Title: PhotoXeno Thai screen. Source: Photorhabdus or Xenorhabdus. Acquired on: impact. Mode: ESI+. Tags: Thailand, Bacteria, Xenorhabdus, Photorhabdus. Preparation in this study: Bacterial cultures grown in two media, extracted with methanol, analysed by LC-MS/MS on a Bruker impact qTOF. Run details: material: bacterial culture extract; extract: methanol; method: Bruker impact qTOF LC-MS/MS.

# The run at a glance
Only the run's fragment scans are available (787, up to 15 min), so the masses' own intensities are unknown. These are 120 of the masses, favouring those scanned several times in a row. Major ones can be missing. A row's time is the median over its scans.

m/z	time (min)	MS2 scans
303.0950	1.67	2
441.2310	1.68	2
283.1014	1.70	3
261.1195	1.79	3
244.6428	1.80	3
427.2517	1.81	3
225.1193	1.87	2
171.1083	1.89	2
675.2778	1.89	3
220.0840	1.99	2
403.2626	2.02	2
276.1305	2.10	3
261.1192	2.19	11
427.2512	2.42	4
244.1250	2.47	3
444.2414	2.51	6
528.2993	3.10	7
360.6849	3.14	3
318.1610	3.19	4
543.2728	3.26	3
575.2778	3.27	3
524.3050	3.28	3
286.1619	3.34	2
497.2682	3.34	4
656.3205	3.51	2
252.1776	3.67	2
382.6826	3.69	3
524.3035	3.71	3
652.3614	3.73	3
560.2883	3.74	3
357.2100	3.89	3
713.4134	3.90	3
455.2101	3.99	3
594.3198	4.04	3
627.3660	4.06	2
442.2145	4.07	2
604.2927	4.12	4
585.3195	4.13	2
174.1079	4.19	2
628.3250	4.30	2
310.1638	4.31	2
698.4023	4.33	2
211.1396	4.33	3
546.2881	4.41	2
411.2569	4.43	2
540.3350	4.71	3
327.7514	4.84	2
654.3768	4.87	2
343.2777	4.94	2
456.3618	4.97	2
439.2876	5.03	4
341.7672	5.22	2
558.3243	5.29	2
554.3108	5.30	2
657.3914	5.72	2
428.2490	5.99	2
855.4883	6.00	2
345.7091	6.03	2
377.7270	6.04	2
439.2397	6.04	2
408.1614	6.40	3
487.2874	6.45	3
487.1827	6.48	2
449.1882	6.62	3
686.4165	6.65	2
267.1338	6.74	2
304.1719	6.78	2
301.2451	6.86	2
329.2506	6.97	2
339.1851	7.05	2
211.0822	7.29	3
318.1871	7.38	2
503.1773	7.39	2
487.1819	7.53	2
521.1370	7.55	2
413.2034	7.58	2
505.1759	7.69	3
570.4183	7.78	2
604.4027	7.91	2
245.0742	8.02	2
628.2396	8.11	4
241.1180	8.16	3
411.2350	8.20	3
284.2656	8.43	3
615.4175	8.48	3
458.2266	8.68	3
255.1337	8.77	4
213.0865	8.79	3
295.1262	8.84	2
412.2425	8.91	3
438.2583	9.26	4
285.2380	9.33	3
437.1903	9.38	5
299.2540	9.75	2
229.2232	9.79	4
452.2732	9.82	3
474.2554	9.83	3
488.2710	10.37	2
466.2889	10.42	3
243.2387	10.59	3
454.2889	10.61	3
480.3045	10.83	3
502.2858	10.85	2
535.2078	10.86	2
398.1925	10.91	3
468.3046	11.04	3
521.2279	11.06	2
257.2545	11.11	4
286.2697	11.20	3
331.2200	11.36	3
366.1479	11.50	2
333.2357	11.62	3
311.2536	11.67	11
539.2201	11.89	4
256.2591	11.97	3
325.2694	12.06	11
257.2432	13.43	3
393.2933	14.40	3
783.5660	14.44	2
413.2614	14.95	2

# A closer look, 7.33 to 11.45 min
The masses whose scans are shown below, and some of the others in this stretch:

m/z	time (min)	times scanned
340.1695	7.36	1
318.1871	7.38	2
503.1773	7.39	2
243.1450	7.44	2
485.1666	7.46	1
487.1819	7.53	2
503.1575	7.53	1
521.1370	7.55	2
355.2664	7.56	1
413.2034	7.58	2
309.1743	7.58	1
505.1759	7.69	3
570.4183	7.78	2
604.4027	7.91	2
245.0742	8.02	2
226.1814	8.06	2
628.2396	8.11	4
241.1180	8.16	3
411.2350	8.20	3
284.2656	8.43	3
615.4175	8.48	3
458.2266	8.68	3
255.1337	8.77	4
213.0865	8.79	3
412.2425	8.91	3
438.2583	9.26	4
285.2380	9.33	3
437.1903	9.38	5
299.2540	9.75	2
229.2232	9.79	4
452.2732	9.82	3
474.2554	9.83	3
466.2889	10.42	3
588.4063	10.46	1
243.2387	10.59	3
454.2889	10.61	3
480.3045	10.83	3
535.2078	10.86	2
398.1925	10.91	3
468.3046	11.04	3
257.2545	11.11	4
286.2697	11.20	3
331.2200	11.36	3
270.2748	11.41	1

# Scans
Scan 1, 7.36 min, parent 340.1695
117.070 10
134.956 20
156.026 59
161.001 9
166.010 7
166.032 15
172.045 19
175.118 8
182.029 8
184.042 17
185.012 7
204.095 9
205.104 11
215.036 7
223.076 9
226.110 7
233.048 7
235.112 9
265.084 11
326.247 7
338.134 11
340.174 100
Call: Ion formula probably C15H27NNaO6+. This ion alone may not settle the call.

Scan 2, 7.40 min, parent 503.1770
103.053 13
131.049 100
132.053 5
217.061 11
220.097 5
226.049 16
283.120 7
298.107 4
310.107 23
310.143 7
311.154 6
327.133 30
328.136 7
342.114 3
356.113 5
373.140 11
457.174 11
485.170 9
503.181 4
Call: C28H27N2O7+; most likely C28H26N2O7 as [M+H]+. No structure assigned.
Fragment ions:
503.181: precursor
485.170: C28H25N2O6+ loss of H2O
457.174: C27H25N2O5+ loss of CH2O2
356.113: C19H18NO6+ loss of C9H9NO
311.154: C22H19N2+ loss of C6H8O7
310.143: C19H20NO3+ loss of C9H7NO4
310.107: C18H16NO4+ loss of C10H11NO3
298.107: C17H16NO4+
283.120: C20H15N2+
226.049: C13H8NO3+
220.097: C12H14NO3+
217.061: C11H9N2O3+
131.049: C9H7O+
103.053: C8H7+

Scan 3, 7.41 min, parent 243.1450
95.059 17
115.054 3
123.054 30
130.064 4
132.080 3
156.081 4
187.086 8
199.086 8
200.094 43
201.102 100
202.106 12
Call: Formula candidates: C15H19N2O+, score 0.24. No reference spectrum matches.

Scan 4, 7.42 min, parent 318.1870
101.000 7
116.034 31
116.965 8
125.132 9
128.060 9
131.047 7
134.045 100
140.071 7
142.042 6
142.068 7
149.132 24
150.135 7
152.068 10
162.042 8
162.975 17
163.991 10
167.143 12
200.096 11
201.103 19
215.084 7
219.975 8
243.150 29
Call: Ion formula probably C15H28NO6+.
Fragment ions:
167.143: C11H19O+ loss of C4H9NO5
149.132: C11H17+ loss of C4H11NO6
140.071: C7H10NO2+ loss of C8H18O4
134.045: C4H8NO4+ loss of C11H20O2
131.047: C9H7O+
125.132: C9H17+ loss of C6H11NO6
116.034: C4H6NO3+
Candidates for C15H27NO6 [M+H]+, with the chance of each:
3-hydroxyundecanoyl aspartic acid, CCCCCCCCC(O)CC(=O)NC(CC(=O)O)C(=O)O (in silico), p=0.11
not listed, p=0.89

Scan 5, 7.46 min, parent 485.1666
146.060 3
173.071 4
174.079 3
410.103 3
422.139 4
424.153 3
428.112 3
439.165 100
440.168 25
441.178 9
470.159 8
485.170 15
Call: C28H25N2O6+; most likely C28H24N2O6 as [M+H]+. No structure assigned.
Fragment ions:
485.170: precursor
441.178: C27H25N2O4+ loss of CO2
439.165: C27H23N2O4+ loss of CH2O2
422.139: C27H20NO4+ loss of CH5NO2

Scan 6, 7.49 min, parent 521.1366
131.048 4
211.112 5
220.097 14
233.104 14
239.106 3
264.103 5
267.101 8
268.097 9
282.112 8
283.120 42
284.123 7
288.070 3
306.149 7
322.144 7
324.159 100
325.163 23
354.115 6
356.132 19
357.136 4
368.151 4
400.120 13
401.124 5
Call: Formula candidates: C23H25N2O12+, score 0.19. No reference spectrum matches.

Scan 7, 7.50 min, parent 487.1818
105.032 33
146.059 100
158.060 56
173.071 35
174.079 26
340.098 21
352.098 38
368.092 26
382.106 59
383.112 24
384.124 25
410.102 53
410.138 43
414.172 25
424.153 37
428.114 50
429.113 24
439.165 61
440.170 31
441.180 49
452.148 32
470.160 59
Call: C28H27N2O6+; most likely C28H26N2O6 as [M+H]+. No structure assigned.
Fragment ions:
470.160: C28H24NO6+ loss of NH3
452.148: C28H22NO5+ loss of H2O + NH3
441.180: C27H25N2O4+ loss of CH2O2
439.165: C27H23N2O4+ loss of CH4O2
428.114: C25H18NO6+ loss of C3H9N
424.153: C27H22NO4+ loss of CH5NO2
414.172: C26H24NO4+ loss of C2H3NO2
410.138: C26H20NO4+ loss of C2H7NO2
410.102: C25H16NO5+
382.106: C24H16NO4+ loss of C4H11NO2
173.071: C10H9N2O+
158.060: C10H8NO+
146.059: C9H8NO+
105.032: C7H5O+

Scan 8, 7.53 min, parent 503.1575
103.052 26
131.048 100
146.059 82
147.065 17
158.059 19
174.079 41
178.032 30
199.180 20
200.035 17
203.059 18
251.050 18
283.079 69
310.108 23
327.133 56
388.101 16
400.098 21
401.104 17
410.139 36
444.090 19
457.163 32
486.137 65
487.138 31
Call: Probably not a sample metabolite as such: calcium adduct ion, CaC18H34NO11Na+.

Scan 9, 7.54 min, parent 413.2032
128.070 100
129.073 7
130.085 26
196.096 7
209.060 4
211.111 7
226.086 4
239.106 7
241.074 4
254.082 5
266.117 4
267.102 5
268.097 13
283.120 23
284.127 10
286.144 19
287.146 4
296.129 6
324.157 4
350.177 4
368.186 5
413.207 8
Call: Formula candidates: C23H29N2O5+, score 0.16. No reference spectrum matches.

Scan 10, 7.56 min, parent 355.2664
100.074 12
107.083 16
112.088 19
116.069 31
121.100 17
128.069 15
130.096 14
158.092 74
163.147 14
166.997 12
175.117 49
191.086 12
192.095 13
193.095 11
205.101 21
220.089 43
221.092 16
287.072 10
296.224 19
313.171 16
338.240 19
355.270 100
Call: C18H35N4O3+; most likely C18H34N4O3 as [M+H]+. No structure assigned. Class: Carboxylic acids and derivatives.
Fragment ions:
355.270: precursor
338.240: C18H32N3O3+ loss of NH3
296.224: C17H30NO3+ loss of CH5N3
193.095: C10H13N2O2+
191.086: C15H11+
175.117: C6H15N4O2+ loss of C12H20O
163.147: C12H19+ loss of C6H16N4O3
158.092: C6H12N3O2+ loss of C12H23NO
130.096: C5H12N3O+
128.069: C6H10NO2+
121.100: C9H13+
116.069: C5H10NO2+
107.083: C8H11+
100.074: C5H10NO+

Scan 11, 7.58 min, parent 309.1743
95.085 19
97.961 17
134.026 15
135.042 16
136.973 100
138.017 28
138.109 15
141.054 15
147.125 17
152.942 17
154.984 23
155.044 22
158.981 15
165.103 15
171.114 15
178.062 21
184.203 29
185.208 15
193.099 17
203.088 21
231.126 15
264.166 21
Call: Mass differences fit C6H6 to 231.126, C6H10O5 to 147.125. Small ions: 147.125 C5H15N4O+. No confident formula. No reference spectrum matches.

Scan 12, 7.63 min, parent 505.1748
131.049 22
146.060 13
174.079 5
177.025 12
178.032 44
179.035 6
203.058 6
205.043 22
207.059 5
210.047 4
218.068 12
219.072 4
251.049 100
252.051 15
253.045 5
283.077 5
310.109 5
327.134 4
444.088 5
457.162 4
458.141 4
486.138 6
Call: C28H29N2O5S+; most likely C28H28N2O5S as [M+H]+. No structure assigned. This scan alone may not settle the call.
Fragment ions:
458.141: C27H24NO4S+ loss of CH5NO
283.077: C17H15O2S+
253.045: C15H9O4+
207.059: C10H11N2OS+
205.043: C10H9N2OS+
178.032: C9H8NOS+
146.060: C9H8NO+
131.049: C9H7O+

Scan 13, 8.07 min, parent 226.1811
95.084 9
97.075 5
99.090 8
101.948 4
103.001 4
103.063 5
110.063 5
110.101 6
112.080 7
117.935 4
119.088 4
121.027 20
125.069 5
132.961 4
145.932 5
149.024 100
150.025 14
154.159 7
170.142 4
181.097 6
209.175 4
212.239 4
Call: Small ions: 154.159 C10H20N+. No confident formula. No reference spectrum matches.

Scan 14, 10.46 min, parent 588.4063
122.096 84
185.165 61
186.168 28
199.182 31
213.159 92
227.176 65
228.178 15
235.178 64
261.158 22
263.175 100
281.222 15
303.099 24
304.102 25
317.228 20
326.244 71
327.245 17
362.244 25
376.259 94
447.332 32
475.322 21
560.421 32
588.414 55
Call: C30H55N5NaO5+; most likely C30H55N5O5 as [M+Na]+. No structure assigned. This ion alone may not settle the call.
Fragment ions:
185.165: C10H21N2O+
122.096: C8H12N+

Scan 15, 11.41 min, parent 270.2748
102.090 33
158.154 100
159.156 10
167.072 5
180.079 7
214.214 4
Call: C17H36NO+; most likely C17H35NO as [M+H]+. No structure assigned.
Fragment ions:
158.154: C9H20NO+ loss of C8H16
102.090: C5H12NO+ loss of C12H24
Candidates for C17H35NO [M+H]+, with the chance of each:
N-octylnonanamide, CCCCCCCCNC(=O)CCCCCCCC, p=0.14
N-(2-ethylhexyl)-3,5,5-trimethylhexanamide, CCCCC(CC)CNC(=O)CC(C)CC(C)(C)C, p=0.09
7-methyl-N-octyloctanamide, CCCCCCCCNC(=O)CCCCCC(C)C, p=0.06
not listed, p=0.71

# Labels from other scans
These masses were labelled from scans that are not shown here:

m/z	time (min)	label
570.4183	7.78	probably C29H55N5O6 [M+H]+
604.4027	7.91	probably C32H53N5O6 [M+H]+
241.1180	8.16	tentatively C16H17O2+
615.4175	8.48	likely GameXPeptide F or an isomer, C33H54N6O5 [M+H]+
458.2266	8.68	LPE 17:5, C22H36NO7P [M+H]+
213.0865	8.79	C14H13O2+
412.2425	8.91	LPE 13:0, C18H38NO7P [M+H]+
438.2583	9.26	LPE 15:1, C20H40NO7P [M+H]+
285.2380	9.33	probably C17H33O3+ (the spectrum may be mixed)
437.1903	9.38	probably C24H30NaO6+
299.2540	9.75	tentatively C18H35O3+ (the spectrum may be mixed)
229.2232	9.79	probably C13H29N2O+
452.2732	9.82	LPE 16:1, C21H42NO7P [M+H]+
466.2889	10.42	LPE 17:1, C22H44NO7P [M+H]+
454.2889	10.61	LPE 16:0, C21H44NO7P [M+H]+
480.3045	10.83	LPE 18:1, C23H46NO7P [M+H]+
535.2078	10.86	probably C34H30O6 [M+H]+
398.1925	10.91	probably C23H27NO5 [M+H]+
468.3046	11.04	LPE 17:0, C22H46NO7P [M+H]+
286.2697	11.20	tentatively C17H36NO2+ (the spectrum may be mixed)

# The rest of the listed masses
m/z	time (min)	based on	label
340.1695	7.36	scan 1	tentatively C15H27NNaO6+
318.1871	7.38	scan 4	tentatively C15H28NO6+
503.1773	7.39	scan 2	probably C28H26N2O7 [M+H]+
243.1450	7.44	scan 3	unlabelled
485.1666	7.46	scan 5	probably C28H24N2O6 [M+H]+
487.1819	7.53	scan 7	probably C28H26N2O6 [M+H]+
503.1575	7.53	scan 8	probably a calcium adduct ion
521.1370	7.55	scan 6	unlabelled
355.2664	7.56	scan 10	probably C18H34N4O3 [M+H]+
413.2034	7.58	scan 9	unlabelled
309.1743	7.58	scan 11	unlabelled
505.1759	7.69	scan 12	probably C28H28N2O5S [M+H]+
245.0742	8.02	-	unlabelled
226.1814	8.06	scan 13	unlabelled
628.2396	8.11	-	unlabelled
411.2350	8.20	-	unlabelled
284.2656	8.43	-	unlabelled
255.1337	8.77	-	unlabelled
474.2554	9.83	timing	probably [M+Na]+ of the molecule that gives 452.2732 (LPE 16:1)
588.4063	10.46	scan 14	probably C30H55N5O5 [M+Na]+
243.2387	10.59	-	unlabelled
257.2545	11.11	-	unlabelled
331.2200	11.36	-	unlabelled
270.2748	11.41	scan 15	probably C17H35NO [M+H]+

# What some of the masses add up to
- At 9.82 min, 2 masses probably come from one molecule, LPE 16:1 (C21H42NO7P): 452.2732 [M+H]+ and 474.2554 [M+Na]+.